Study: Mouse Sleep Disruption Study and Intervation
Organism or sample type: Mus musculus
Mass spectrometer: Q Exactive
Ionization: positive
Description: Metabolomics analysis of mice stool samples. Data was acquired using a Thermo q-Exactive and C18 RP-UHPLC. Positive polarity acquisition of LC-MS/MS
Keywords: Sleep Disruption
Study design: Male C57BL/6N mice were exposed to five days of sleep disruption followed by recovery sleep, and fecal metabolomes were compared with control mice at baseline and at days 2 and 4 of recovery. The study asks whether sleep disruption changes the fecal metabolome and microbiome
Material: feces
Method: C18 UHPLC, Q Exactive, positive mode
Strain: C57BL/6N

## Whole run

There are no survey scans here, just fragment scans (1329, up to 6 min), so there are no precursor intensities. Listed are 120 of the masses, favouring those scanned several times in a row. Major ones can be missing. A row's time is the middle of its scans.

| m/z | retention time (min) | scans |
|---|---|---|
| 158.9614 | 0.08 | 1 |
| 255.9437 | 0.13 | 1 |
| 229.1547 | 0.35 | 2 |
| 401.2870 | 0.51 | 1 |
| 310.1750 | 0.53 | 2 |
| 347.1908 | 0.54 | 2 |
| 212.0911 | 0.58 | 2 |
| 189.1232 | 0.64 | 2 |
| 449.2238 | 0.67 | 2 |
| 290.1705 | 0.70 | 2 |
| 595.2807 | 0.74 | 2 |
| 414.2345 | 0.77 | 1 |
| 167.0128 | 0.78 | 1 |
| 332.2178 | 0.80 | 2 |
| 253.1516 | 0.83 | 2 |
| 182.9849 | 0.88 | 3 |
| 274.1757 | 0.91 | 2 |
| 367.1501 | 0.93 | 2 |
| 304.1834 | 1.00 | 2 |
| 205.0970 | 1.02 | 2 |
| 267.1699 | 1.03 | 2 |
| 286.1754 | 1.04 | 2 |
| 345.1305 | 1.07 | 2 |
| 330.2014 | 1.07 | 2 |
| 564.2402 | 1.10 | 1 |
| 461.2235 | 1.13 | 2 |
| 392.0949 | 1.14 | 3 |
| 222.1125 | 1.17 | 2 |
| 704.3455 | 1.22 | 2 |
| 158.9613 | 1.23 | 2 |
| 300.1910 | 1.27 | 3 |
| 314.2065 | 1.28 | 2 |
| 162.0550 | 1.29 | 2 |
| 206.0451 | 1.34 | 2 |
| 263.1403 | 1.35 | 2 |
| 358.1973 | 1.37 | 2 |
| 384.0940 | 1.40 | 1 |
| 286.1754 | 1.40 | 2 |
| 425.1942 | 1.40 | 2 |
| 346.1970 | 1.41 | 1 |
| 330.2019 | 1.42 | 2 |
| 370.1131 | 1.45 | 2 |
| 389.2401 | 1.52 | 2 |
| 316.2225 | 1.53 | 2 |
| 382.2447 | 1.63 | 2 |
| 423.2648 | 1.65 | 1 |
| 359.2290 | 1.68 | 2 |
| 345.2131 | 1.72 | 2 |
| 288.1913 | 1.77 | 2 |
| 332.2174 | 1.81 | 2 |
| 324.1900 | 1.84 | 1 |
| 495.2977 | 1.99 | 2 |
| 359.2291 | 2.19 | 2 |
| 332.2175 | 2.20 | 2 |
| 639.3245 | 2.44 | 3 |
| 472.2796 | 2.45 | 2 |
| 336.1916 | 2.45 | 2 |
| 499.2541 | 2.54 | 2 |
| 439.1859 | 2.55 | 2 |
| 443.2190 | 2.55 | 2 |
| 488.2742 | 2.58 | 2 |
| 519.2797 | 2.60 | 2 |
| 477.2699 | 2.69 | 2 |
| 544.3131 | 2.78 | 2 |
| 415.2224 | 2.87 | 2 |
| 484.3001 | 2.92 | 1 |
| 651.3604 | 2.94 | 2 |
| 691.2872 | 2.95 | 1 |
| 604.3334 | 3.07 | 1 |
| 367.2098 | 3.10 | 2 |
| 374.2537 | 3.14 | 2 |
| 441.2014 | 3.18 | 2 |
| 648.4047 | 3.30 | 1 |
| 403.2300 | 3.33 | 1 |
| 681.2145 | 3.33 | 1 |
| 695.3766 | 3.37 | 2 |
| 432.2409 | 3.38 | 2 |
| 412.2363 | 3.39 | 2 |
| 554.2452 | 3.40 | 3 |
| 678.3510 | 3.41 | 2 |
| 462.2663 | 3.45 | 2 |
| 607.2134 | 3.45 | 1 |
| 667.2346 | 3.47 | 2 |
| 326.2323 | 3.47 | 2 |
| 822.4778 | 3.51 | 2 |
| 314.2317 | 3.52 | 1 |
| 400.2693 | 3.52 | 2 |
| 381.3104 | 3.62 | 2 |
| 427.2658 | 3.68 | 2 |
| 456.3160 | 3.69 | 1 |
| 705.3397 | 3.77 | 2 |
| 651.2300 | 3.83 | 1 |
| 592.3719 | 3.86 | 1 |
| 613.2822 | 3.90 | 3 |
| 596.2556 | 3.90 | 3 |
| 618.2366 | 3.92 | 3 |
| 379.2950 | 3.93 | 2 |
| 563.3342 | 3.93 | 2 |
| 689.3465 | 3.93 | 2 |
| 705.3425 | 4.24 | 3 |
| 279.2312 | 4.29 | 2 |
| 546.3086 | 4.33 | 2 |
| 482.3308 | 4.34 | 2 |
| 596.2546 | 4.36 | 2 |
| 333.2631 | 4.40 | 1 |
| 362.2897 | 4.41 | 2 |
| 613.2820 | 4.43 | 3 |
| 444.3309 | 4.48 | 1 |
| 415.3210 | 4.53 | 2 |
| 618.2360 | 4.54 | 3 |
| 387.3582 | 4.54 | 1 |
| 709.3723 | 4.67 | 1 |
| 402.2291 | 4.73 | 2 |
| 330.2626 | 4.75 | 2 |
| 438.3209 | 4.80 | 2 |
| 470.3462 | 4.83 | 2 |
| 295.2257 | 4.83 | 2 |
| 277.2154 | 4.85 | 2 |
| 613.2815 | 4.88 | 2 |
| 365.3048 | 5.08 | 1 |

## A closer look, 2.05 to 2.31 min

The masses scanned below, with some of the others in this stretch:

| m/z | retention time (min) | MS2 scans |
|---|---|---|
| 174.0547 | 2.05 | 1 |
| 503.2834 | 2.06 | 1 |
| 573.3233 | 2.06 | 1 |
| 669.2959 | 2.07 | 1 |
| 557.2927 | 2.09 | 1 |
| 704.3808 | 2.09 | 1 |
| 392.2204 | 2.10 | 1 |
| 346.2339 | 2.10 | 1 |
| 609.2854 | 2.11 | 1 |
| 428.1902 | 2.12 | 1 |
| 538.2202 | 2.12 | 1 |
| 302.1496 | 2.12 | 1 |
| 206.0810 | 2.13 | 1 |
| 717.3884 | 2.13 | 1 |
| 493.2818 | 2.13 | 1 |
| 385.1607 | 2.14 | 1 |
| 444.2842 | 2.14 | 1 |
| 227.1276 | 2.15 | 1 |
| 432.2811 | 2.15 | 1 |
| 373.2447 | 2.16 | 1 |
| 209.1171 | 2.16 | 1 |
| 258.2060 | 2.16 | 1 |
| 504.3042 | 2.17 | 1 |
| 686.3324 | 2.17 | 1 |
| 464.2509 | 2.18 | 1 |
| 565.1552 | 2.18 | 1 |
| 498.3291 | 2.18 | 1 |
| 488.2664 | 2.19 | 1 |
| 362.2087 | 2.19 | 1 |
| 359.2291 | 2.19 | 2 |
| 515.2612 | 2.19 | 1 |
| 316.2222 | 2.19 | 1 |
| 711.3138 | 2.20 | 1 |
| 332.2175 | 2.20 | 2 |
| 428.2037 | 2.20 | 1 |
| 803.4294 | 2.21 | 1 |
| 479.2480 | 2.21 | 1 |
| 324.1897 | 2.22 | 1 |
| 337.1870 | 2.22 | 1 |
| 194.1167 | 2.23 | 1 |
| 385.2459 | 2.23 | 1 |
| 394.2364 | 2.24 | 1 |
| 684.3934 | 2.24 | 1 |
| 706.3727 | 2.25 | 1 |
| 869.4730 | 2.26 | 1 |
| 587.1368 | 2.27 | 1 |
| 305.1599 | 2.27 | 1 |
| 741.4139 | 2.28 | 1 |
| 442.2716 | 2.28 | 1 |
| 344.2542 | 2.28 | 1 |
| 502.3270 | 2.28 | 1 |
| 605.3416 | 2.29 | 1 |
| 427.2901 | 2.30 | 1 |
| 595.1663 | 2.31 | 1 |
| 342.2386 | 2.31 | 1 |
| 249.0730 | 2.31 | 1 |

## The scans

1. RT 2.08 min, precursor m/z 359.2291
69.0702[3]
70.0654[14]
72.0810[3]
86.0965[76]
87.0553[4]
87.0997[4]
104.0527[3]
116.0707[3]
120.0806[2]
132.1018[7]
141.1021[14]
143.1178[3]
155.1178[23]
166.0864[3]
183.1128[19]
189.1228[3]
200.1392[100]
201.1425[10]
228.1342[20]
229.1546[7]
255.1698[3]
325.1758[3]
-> Tentatively Asn-Leu-Ile, CCC(C)C(NC(=O)C(CC(C)C)NC(=O)C(N)CC(N)=O)C(=O)O or a related isomer (C16H30N4O5, [M+H]+). Confidence 0.52. Likely class: Polypeptides.
Annotated peaks: 229.1546 C11H21N2O3+; 228.1342 C10H18N3O3+; 200.1392 C9H18N3O2+; 183.1128 C9H15N2O2+; 155.1178 C8H15N2O+; 141.1021 C7H13N2O+; 132.1018 C6H14NO2+; 87.0553 C3H7N2O+; 86.0965 C5H12N+; 70.0654 C4H8N+

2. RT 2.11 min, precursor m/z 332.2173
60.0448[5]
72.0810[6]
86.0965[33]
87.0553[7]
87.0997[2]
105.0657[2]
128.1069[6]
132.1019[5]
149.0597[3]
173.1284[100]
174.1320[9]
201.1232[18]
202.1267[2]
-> C15H30N3O5+; most likely C15H29N3O5 as [M+H]+. No structure assigned. Confidence 0.98. Likely class: Carboxylic acids and derivatives.
Annotated peaks: 201.1232 C9H17N2O3+; 173.1284 C8H17N2O2+; 132.1019 C6H14NO2+; 128.1069 C7H14NO+; 87.0553 C3H7N2O+; 86.0965 C5H12N+; 72.0810 C4H10N+; 60.0448 C2H6NO+
Candidates for C15H29N3O5 [M+H]+, with the chance of each: Ser-Ile-Ile, CCC(C)C(NC(=O)C(NC(=O)C(N)CO)C(C)CC)C(=O)O, p=0.16; Ser-Ile-Leu, CCC(C)C(NC(=O)C(N)CO)C(=O)NC(CC(C)C)C(=O)O, p=0.10; Ser-Leu-Leu, CC(C)CC(NC(=O)C(CC(C)C)NC(=O)C(N)CO)C(=O)O, p=0.04; Ser-Leu-Ile, CCC(C)C(NC(=O)C(CC(C)C)NC(=O)C(N)CO)C(=O)O, p=0.04; not listed, p=0.66

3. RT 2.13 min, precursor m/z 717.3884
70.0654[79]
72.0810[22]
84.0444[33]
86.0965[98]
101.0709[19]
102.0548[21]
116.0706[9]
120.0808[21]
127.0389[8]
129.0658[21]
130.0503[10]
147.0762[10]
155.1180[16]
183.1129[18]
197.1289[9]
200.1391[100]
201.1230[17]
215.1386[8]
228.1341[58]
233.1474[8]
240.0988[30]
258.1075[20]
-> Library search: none. Formula: undetermined. Fragments with one fitting formula: 147.0762 C5H11N2O3+, 130.0503 C5H8NO3+, 120.0808 C8H10N+, 116.0706 C5H10NO2+, 102.0548 C4H8NO2+, 101.0709 C4H9N2O+, 86.0965 C5H12N+, 84.0444 C4H6NO+, 72.0810 C4H10N+, 70.0654 C4H8N+. Often a marker: 120.0808 (phenylalanine immonium), 86.0965 (leucine or isoleucine immonium), 84.0444 (glutamate or glutamine fragment); isomers are possible.

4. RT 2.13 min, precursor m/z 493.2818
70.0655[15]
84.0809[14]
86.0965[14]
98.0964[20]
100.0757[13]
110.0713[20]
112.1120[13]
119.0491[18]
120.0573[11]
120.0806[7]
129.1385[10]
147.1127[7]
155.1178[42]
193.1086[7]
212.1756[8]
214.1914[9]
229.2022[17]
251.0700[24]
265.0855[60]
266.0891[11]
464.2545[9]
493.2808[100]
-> Tentatively O=C1C2c3cc(ccc3OC2c2ccc(O)cc2)C2CC(O)=NCCCN1CCCCNCCCN2 or a related isomer (C28H36N4O4, [M+H]+). Confidence 0.51.
Annotated peaks: 493.2808 C28H37N4O4+ (precursor); 464.2545 C27H34N3O4+ loss of CH3N; 265.0855 C17H13O3+; 251.0700 C16H11O3+; 229.2022 C11H25N4O+; 214.1914 C11H24N3O+; 212.1756 C11H22N3O+; 193.1086 C9H13N4O+; 155.1178 C8H15N2O+; 147.1127 C6H15N2O2+; 129.1385 C7H17N2+; 120.0806 C8H10N+; 120.0573 C8H8O+•; 119.0491 C8H7O+; 112.1120 C7H14N+; 110.0713 C5H8N3+; 100.0757 C5H10NO+; 98.0964 C6H12N+; 86.0965 C5H12N+; 84.0809 C5H10N+; 70.0655 C4H8N+
Candidates for C28H36N4O4 [M+H]+, with the chance of each: O=C1C2c3cc(ccc3OC2c2ccc(O)cc2)C2CC(O)=NCCCN1CCCCNCCCN2, p=0.35; O=C1CC2NCCCNCCCCN(CCCN1)C(=O)C=Cc1ccc(O)c(c1)Oc1ccc2cc1, p=0.12; O=C1CC2NCCCNCCCCN(CCCN1)C(=O)C1c3c(cccc32)OC1c1ccc(O)cc1, p=0.11; O=C1CC2NCCCCNCCCN(CCCN1)C(=O)C1c3cc2ccc3OC1c1ccc(O)cc1, p=0.06; not listed, p=0.36

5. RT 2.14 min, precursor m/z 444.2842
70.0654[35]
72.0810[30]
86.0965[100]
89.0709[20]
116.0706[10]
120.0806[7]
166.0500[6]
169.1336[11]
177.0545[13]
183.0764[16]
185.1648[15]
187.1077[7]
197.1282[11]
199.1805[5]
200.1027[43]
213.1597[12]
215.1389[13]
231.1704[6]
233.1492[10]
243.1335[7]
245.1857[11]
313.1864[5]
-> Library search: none. Ranked ion formulas (unconfirmed): C25H38N3O4+, score 0.16. Fragments with one fitting formula: 120.0806 C8H10N+, 116.0706 C5H10NO2+, 89.0709 C3H9N2O+, 86.0965 C5H12N+, 72.0810 C4H10N+, 70.0654 C4H8N+. Often a marker: 86.0965 (leucine or isoleucine immonium), 70.0654 (proline immonium); isomers are possible.

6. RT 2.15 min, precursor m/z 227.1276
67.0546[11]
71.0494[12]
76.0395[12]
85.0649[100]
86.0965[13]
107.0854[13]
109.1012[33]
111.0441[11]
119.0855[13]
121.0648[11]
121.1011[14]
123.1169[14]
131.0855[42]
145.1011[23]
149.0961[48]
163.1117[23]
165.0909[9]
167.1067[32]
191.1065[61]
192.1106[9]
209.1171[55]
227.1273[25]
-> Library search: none. Formula: undetermined. Precursor loses H2O to 209.1171, 2 H2O to 191.1065, C2H4O2 to 167.1067, CH2O2 + H2O to 163.1117. Fragments with one fitting formula: 123.1169 C9H15+, 121.1011 C9H13+, 119.0855 C9H11+, 109.1012 C8H13+, 107.0854 C8H11+, 86.0965 C5H12N+, 76.0395 C2H6NO2+, 67.0546 C5H7+.

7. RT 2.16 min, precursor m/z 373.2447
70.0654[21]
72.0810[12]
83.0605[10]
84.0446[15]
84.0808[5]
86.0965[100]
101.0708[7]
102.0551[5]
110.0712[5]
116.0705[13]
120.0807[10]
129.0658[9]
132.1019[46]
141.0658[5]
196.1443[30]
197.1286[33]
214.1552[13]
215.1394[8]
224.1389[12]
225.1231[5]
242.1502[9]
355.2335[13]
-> Tentatively Gln-Leu-Ile, CCC(C)C(NC(=O)C(CC(C)C)NC(=O)C(N)CCC(N)=O)C(=O)O or a related isomer (C17H32N4O5, [M+H]+). Confidence 0.51. Likely class: Carboxylic acids and derivatives.
Annotated peaks: 355.2335 C17H31N4O4+ loss of H2O; 242.1502 C11H20N3O3+; 225.1231 C11H17N2O3+; 224.1389 C11H18N3O2+; 215.1394 C10H19N2O3+; 214.1552 C10H20N3O2+; 197.1286 C10H17N2O2+; 196.1443 C10H18N3O+; 141.0658 C6H9N2O2+; 132.1019 C6H14NO2+; 129.0658 C5H9N2O2+; 120.0807 C8H10N+; 116.0705 C5H10NO2+; 110.0712 C5H8N3+; 102.0551 C4H8NO2+; 101.0708 C4H9N2O+; 86.0965 C5H12N+; 84.0808 C5H10N+; 84.0446 C4H6NO+; 83.0605 C4H7N2+; 72.0810 C4H10N+; 70.0654 C4H8N+

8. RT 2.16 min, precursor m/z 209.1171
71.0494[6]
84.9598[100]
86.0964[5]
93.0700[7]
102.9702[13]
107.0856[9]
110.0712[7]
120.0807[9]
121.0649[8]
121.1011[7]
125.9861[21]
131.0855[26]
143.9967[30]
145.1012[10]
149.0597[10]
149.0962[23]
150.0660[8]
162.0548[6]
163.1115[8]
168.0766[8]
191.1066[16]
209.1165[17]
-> The ion is C12H17O3+. Much of the strong signal is not assigned to this ion.

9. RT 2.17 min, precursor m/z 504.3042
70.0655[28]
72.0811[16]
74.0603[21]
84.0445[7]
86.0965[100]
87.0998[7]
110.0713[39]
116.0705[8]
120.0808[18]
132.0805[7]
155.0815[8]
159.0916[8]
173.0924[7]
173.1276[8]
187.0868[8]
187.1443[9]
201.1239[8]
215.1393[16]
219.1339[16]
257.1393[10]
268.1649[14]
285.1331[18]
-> Ion formula probably C23H48NNaO7P+. This spectrum alone may not be enough to confirm it. Confidence 0.54.
Annotated peaks: 132.0805 C9H10N+; 120.0808 C8H10N+; 116.0705 C5H10NO2+; 86.0965 C5H12N+; 84.0445 C4H6NO+; 74.0603 C3H8NO+; 72.0811 C4H10N+; 70.0655 C4H8N+

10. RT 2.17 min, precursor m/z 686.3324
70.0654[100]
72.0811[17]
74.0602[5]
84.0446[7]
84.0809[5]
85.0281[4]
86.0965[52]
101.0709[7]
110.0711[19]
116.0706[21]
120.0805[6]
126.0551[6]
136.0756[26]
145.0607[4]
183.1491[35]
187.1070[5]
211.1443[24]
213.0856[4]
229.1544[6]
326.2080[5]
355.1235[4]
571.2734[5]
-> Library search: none. Formula: undetermined. Fragments with one fitting formula: 120.0805 C8H10N+, 116.0706 C5H10NO2+, 101.0709 C4H9N2O+, 86.0965 C5H12N+, 84.0446 C4H6NO+, 72.0811 C4H10N+, 70.0654 C4H8N+. Often a marker: 86.0965 (leucine or isoleucine immonium), 70.0654 (proline immonium); isomers are possible.

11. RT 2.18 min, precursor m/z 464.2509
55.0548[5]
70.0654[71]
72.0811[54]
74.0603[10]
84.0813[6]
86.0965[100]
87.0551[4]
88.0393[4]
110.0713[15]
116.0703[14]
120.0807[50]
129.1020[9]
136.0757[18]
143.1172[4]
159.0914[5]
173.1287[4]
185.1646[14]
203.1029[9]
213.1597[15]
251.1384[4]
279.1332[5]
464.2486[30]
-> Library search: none. Formula: undetermined. Fragments with one fitting formula: 120.0807 C8H10N+, 116.0703 C5H10NO2+, 86.0965 C5H12N+, 84.0813 C5H10N+, 74.0603 C3H8NO+, 72.0811 C4H10N+, 70.0654 C4H8N+. Often a marker: 120.0807 (phenylalanine immonium), 86.0965 (leucine or isoleucine immonium), 70.0654 (proline immonium); isomers are possible.

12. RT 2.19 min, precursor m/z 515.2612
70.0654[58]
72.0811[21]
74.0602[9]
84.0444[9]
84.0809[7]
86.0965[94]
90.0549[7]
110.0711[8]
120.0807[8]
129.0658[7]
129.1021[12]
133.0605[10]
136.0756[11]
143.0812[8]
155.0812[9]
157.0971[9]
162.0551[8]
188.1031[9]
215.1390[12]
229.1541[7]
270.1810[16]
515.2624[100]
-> Comes out with scan 4, and together they fit one molecule, C28H36N4O4, as [M+H]+ there and [M+Na]+ here. That would make the ion C28H36N4NaO4+.
Annotated peaks: 515.2624 C28H36N4NaO4+ (precursor); 229.1541 C11H21N2O3+; 215.1390 C10H19N2O3+; 188.1031 C7H14N3O3+; 162.0551 C9H8NO2+; 157.0971 C7H13N2O2+; 155.0812 C7H11N2O2+; 143.0812 C6H11N2O2+; 136.0756 C8H10NO+; 133.0605 C4H9N2O3+; 129.1021 C6H13N2O+; 129.0658 C5H9N2O2+; 120.0807 C8H10N+; 110.0711 C5H8N3+; 90.0549 C3H8NO2+; 86.0965 C5H12N+; 84.0809 C5H10N+; 84.0444 C4H6NO+; 74.0602 C3H8NO+; 72.0811 C4H10N+; 70.0654 C4H8N+

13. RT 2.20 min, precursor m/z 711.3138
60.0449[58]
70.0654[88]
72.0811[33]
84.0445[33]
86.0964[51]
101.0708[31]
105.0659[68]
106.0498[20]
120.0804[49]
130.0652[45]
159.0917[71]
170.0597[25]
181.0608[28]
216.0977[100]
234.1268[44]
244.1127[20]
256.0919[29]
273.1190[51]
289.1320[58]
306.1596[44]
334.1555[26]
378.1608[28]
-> Ion formula probably C33H43N8O10+. Confidence 0.69.
Annotated peaks: 306.1596 C19H20N3O+; 256.0919 C10H14N3O5+; 234.1268 C17H16N+; 181.0608 C8H9N2O3+; 170.0597 C11H8NO+; 159.0917 C10H11N2+; 130.0652 C9H8N+; 120.0804 C8H10N+; 106.0498 C3H8NO3+; 105.0659 C3H9N2O2+; 101.0708 C4H9N2O+; 86.0964 C5H12N+; 84.0445 C4H6NO+; 72.0811 C4H10N+; 70.0654 C4H8N+; 60.0449 C2H6NO+
Candidates for C33H42N8O10 [M+H]+, with the chance of each: NC(=O)CCC(NC(=O)C(CO)NC(=O)C(Cc1ccccc1)NC(=O)C(N)Cc1c[nH]c2ccccc12)C(=O)NCC(=O)NC(CO)C(=O)O (in silico), p=0.18; not listed, p=0.82

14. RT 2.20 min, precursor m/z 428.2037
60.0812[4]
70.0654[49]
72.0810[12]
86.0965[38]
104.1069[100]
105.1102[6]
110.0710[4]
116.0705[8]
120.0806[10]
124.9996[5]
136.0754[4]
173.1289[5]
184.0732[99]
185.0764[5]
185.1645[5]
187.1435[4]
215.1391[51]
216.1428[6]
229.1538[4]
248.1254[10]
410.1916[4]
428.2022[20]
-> Likely the lipid LPC 9:1;O2 (C17H34NO9P, [M+H]+). Confidence 0.74.
Annotated peaks: 428.2022 C17H35NO9P+ (precursor); 184.0732 C5H15NO4P+; 124.9996 C2H6O4P+; 120.0806 C8H10N+; 116.0705 C5H10NO2+; 104.1069 C5H14NO+; 86.0965 C5H12N+; 72.0810 C4H10N+; 70.0654 C4H8N+; 60.0812 C3H10N+

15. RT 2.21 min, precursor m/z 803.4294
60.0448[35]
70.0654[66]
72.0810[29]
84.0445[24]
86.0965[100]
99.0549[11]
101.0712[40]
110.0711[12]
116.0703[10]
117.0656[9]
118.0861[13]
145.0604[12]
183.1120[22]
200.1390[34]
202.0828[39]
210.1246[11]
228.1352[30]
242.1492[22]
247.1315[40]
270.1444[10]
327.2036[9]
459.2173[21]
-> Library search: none. Formula: undetermined. Fragments with one fitting formula: 145.0604 C5H9N2O3+, 118.0861 C5H12NO2+, 117.0656 C4H9N2O2+, 116.0703 C5H10NO2+, 101.0712 C4H9N2O+, 99.0549 C4H7N2O+, 86.0965 C5H12N+, 84.0445 C4H6NO+, 72.0810 C4H10N+, 70.0654 C4H8N+, 60.0448 C2H6NO+. Often a marker: 86.0965 (leucine or isoleucine immonium), 84.0445 (glutamate or glutamine fragment), 70.0654 (proline immonium); isomers are possible.

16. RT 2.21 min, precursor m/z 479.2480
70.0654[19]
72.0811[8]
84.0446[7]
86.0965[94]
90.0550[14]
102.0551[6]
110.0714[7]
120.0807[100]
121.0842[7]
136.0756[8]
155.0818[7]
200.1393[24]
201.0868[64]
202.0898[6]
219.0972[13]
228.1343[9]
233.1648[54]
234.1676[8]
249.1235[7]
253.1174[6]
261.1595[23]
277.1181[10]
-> Tentatively Glu-Leu-Phe-Ala, CC(C)CC(NC(=O)C(N)CCC(=O)O)C(=O)NC(Cc1ccccc1)C(=O)NC(C)C(=O)O or a related isomer (C23H34N4O7, [M+H]+). Confidence 0.51.
Annotated peaks: 277.1181 C14H17N2O4+; 261.1595 C15H21N2O2+; 253.1174 C12H17N2O4+; 249.1235 C13H17N2O3+; 233.1648 C14H21N2O+; 228.1343 C10H18N3O3+; 219.0972 C8H15N2O5+; 201.0868 C8H13N2O4+; 200.1393 C9H18N3O2+; 155.0818 C7H11N2O2+; 136.0756 C8H10NO+; 120.0807 C8H10N+; 110.0714 C5H8N3+; 102.0551 C4H8NO2+; 90.0550 C3H8NO2+; 86.0965 C5H12N+; 84.0446 C4H6NO+; 72.0811 C4H10N+; 70.0654 C4H8N+

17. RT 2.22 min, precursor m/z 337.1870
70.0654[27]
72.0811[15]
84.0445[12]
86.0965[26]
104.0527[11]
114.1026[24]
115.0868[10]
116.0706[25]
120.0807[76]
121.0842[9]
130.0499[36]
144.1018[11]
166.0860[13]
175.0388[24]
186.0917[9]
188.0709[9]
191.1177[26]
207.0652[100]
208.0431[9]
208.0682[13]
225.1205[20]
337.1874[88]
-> Likely Sinapoylagmatine, COc1cc(C=CC(=O)NCCCCN=C(N)N)cc(OC)c1O or a close isomer (C16H24N4O4, [M+H]+). Confidence 0.75.
Annotated peaks: 337.1874 C16H25N4O4+ (precursor); 207.0652 C11H11O4+; 191.1177 C11H15N2O+; 188.0709 C11H10NO2+; 186.0917 C12H12NO+; 175.0388 C10H7O3+; 166.0860 C9H12NO2+; 144.1018 C7H14NO2+; 130.0499 C5H8NO3+; 120.0807 C8H10N+; 116.0706 C5H10NO2+; 115.0868 C5H11N2O+; 114.1026 C5H12N3+; 86.0965 C5H12N+; 84.0445 C4H6NO+; 72.0811 C4H10N+; 70.0654 C4H8N+
Candidates for C16H24N4O4 [M+H]+, with the chance of each: Sinapoylagmatine, COc1cc(C=CC(=O)NCCCCN=C(N)N)cc(OC)c1O, p=0.20; not listed, p=0.80

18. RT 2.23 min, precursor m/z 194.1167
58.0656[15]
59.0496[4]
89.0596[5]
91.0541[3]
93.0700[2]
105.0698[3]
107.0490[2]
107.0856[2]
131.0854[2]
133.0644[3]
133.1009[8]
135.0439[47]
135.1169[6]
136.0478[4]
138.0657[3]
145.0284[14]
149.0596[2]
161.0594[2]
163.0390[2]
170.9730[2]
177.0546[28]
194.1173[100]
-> Ion formula probably C11H16NO2+. Confidence 0.79.
Annotated peaks: 194.1173 C11H16NO2+ (precursor); 149.0596 C9H9O2+ loss of C2H7N; 135.1169 C10H15+ loss of CHNO2; 135.0439 C8H7O2+ loss of C3H9N; 133.1009 C10H13+ loss of CH3NO2; 133.0644 C9H9O+ loss of C2H7NO; 131.0854 C10H11+ loss of CH5NO2; 107.0856 C8H11+ loss of C3H5NO2; 107.0490 C7H7O+ loss of C4H9NO; 105.0698 C8H9+ loss of C3H7NO2; 93.0700 C7H9+; 91.0541 C7H7+; 59.0496 C3H7O+; 58.0656 C3H8N+
Candidates for C11H16NO2 [M]+, with the chance of each: (4-carboxyphenyl)methyl-trimethylazanium, C[N+](C)(C)Cc1ccc(C(=O)O)cc1, p=0.16; not listed, p=0.84

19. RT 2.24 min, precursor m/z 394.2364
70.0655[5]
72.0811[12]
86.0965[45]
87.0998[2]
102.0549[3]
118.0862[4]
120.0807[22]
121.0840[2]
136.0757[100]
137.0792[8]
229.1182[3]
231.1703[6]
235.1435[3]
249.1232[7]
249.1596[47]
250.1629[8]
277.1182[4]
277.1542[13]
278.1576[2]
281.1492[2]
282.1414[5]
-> C20H32N3O5+; most likely C20H31N3O5 as [M+H]+. No structure assigned. Confidence 0.98.
Annotated peaks: 277.1542 C15H21N2O3+; 249.1596 C14H21N2O2+; 249.1232 C13H17N2O3+; 231.1703 C11H23N2O3+; 136.0757 C8H10NO+; 120.0807 C8H10N+; 86.0965 C5H12N+; 72.0811 C4H10N+; 70.0655 C4H8N+
Candidates for C20H31N3O5 [M+H]+, with the chance of each: Tyr-Val-Leu, CC(C)CC(NC(=O)C(NC(=O)C(N)Cc1ccc(O)cc1)C(C)C)C(=O)O, p=0.07; Val-Tyr-Ile, CCC(C)C(NC(=O)C(Cc1ccc(O)cc1)NC(=O)C(N)C(C)C)C(=O)O, p=0.03; not listed, p=0.90

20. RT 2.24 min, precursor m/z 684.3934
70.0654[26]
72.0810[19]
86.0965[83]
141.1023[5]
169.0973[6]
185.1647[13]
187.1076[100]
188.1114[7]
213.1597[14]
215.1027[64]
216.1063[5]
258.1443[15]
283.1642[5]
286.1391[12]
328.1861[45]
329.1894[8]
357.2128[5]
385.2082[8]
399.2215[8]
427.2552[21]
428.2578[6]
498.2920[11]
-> Ion formula probably C31H54N7O10+. This scan alone may not settle the call. Confidence 0.65.
Annotated peaks: 498.2920 C23H40N5O7+; 283.1642 C14H23N2O4+; 213.1597 C11H21N2O2+; 187.1076 C8H15N2O3+; 185.1647 C10H21N2O+; 169.0973 C8H13N2O2+; 141.1023 C7H13N2O+; 86.0965 C5H12N+; 72.0810 C4H10N+; 70.0654 C4H8N+

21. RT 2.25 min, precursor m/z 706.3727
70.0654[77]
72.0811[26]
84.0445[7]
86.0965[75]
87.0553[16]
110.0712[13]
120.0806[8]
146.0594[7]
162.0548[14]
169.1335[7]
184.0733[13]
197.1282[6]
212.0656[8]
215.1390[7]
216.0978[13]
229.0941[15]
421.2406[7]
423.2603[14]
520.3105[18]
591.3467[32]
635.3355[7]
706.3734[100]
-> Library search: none. Formula: undetermined. Fragments with one fitting formula: 120.0806 C8H10N+, 87.0553 C3H7N2O+, 86.0965 C5H12N+, 84.0445 C4H6NO+, 72.0811 C4H10N+, 70.0654 C4H8N+. Often a marker: 70.0654 (proline immonium); isomers are possible.

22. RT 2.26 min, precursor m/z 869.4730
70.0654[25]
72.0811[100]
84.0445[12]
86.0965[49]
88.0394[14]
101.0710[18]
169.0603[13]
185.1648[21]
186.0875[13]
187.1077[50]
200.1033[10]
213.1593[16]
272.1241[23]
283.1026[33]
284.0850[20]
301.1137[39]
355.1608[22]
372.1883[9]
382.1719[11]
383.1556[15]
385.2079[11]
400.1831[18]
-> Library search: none. Formula: undetermined. Fragments with one fitting formula: 169.0603 C7H9N2O3+, 101.0710 C4H9N2O+, 88.0394 C3H6NO2+, 86.0965 C5H12N+, 84.0445 C4H6NO+, 72.0811 C4H10N+, 70.0654 C4H8N+. Often a marker: 86.0965 (leucine or isoleucine immonium), 70.0654 (proline immonium); isomers are possible.

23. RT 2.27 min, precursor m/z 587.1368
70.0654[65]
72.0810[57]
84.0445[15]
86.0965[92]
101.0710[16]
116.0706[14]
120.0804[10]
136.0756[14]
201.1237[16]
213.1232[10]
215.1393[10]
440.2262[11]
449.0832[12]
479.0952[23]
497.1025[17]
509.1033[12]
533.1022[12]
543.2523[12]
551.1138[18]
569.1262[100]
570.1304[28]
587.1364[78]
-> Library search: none. Ranked ion formulas (unconfirmed): C23H27N2O16+, score 0.29. Precursor loses H2O to 569.1262, 2 H2O to 551.1138. Fragments with one fitting formula: 120.0804 C8H10N+, 116.0706 C5H10NO2+, 101.0710 C4H9N2O+, 86.0965 C5H12N+, 84.0445 C4H6NO+, 72.0810 C4H10N+, 70.0654 C4H8N+. Often a marker: 86.0965 (leucine or isoleucine immonium), 70.0654 (proline immonium); isomers are possible.

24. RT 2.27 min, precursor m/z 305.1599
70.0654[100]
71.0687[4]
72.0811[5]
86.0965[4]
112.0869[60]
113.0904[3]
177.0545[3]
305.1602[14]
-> Ion formula probably C15H21N4O3+. Confidence 0.54.
Annotated peaks: 305.1602 C15H21N4O3+ (precursor); 112.0869 C5H10N3+; 86.0965 C5H12N+; 72.0811 C4H10N+; 70.0654 C4H8N+
Candidates for C15H20N4O3 [M+H]+, with the chance of each: COc1cc(C=CC(=O)NC2CCCN2C(=N)N)ccc1O (in silico), p=0.13; not listed, p=0.87

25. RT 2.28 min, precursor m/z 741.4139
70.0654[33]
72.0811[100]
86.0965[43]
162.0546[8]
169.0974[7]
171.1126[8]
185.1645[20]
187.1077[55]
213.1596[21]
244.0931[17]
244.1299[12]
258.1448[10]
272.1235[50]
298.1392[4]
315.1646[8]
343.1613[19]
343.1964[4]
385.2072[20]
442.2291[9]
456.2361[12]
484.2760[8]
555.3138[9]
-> Ion formula probably C33H57N8O11+. This scan alone may not settle the call. Confidence 0.69.
Annotated peaks: 213.1596 C11H21N2O2+; 187.1077 C8H15N2O3+; 185.1645 C10H21N2O+; 171.1126 C8H15N2O2+; 169.0974 C8H13N2O2+; 162.0546 C9H8NO2+; 86.0965 C5H12N+; 72.0811 C4H10N+; 70.0654 C4H8N+

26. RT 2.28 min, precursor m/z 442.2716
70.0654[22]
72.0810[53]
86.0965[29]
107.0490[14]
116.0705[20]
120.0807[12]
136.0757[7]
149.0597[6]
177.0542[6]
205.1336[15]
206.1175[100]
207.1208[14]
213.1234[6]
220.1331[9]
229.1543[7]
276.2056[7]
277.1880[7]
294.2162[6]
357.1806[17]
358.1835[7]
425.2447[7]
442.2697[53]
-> C25H36N3O4+; most likely C25H35N3O4 as [M+H]+. No structure assigned. Confidence 0.83.
Annotated peaks: 442.2697 C25H36N3O4+ (precursor); 425.2447 C25H33N2O4+ loss of NH3; 357.1806 C20H25N2O4+ loss of C5H11N; 294.2162 C16H28N3O2+; 276.2056 C16H26N3O+; 229.1543 C11H21N2O3+; 220.1331 C13H18NO2+; 213.1234 C10H17N2O3+; 206.1175 C12H16NO2+; 205.1336 C12H17N2O+; 177.0542 C10H9O3+; 149.0597 C9H9O2+; 136.0757 C8H10NO+; 120.0807 C8H10N+; 116.0705 C5H10NO2+; 107.0490 C7H7O+; 86.0965 C5H12N+; 72.0810 C4H10N+; 70.0654 C4H8N+
Candidates for C25H35N3O4 [M+H]+, with the chance of each: NCCCCN(CCCNC(=O)CCc1ccc(O)cc1)C(=O)CCc1ccc(O)cc1 (in silico), p=0.09; O=C(CCc1ccc(O)cc1)NCCCCNCCCNC(=O)CCc1ccc(O)cc1 (in silico), p=0.05; not listed, p=0.86

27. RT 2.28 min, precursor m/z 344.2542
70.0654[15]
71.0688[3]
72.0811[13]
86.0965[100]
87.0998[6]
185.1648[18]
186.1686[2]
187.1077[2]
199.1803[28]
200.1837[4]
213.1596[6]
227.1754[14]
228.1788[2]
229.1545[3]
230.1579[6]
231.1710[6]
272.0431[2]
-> Tentatively Leu-Ile-Val, CCC(C)C(NC(=O)C(N)CC(C)C)C(=O)NC(C(=O)O)C(C)C or a related isomer (C17H33N3O4, [M+H]+). Confidence 0.51.
Annotated peaks: 231.1710 C11H23N2O3+; 227.1754 C12H23N2O2+; 213.1596 C11H21N2O2+; 199.1803 C11H23N2O+; 185.1648 C10H21N2O+; 86.0965 C5H12N+; 72.0811 C4H10N+; 70.0654 C4H8N+

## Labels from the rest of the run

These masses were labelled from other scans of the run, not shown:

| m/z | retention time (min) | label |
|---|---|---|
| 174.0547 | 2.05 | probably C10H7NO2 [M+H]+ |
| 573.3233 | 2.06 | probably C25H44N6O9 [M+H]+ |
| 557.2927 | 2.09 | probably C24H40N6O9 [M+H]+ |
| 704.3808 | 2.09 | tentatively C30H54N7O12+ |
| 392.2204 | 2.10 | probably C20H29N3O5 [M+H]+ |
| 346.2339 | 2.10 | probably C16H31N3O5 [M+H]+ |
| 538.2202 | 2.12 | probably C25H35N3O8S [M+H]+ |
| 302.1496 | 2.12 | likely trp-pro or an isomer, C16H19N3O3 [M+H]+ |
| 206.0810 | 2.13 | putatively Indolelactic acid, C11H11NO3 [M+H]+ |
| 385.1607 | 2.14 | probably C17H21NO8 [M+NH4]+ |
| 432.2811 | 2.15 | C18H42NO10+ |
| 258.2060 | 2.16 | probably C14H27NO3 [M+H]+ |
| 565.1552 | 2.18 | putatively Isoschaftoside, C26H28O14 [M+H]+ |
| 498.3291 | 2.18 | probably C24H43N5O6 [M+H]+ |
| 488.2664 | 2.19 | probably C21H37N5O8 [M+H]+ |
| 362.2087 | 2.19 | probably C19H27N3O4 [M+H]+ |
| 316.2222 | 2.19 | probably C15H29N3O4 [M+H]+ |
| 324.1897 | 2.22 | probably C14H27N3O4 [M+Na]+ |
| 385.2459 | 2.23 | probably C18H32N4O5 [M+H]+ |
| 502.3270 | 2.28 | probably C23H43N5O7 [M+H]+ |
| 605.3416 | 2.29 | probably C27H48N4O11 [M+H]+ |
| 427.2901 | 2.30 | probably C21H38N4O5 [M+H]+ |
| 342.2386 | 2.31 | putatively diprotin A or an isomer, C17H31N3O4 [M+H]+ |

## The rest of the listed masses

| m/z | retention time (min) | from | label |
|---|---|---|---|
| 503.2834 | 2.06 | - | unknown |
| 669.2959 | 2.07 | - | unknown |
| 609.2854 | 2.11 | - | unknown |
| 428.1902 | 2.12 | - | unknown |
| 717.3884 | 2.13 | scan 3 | unknown |
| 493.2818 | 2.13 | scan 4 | tentatively O=C1C2c3cc(ccc3OC2c2ccc(O)cc2)C2CC(O)=NCCCN1CCCCNCCCN2 or an isomer, C28H36N4O4 [M+H]+ |
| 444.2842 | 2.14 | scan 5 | unknown |
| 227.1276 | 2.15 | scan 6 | unknown |
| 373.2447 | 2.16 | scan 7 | tentatively Gln-Leu-Ile or an isomer, C17H32N4O5 [M+H]+ |
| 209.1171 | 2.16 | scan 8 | probably C12H17O3+ (the spectrum may be mixed) |
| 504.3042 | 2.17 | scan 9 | tentatively C23H48NNaO7P+ |
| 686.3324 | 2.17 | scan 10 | unknown |
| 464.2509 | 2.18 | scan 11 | unknown |
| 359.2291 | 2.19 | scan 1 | tentatively Asn-Leu-Ile or an isomer, C16H30N4O5 [M+H]+ |
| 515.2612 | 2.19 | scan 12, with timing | probably [M+Na]+ of the molecule that gives 493.2818 (C28H36N4O4) |
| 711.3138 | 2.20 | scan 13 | tentatively C33H43N8O10+ |
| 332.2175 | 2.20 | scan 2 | probably C15H29N3O5 [M+H]+ |
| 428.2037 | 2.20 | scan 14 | likely LPC 9:1;O2, C17H34NO9P [M+H]+ |
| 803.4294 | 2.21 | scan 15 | unknown |
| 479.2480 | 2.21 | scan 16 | tentatively Glu-Leu-Phe-Ala or an isomer, C23H34N4O7 [M+H]+ |
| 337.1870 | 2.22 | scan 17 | likely Sinapoylagmatine or an isomer, C16H24N4O4 [M+H]+ |
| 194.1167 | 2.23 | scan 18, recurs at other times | tentatively C11H16NO2+ (perhaps background, or a peak's tail) |
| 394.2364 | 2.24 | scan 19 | probably C20H31N3O5 [M+H]+ |
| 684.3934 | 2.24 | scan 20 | tentatively C31H54N7O10+ |
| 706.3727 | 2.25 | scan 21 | unknown |
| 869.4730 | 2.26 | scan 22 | unknown |
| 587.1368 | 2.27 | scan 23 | unknown |
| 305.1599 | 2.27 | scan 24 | tentatively C15H21N4O3+ |
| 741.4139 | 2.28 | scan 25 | tentatively C33H57N8O11+ |
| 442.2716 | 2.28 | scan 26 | probably C25H35N3O4 [M+H]+ |
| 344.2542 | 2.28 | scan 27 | tentatively Leu-Ile-Val or an isomer, C17H33N3O4 [M+H]+ |
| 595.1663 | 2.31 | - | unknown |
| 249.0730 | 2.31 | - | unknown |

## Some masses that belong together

- At 2.13 min, 2 masses probably come from one molecule, tentatively O=C1C2c3cc(ccc3OC2c2ccc(O)cc2)C2CC(O)=NCCCN1CCCCNCCCN2 or an isomer (C28H36N4O4): 493.2818 [M+H]+ and 515.2612 [M+Na]+.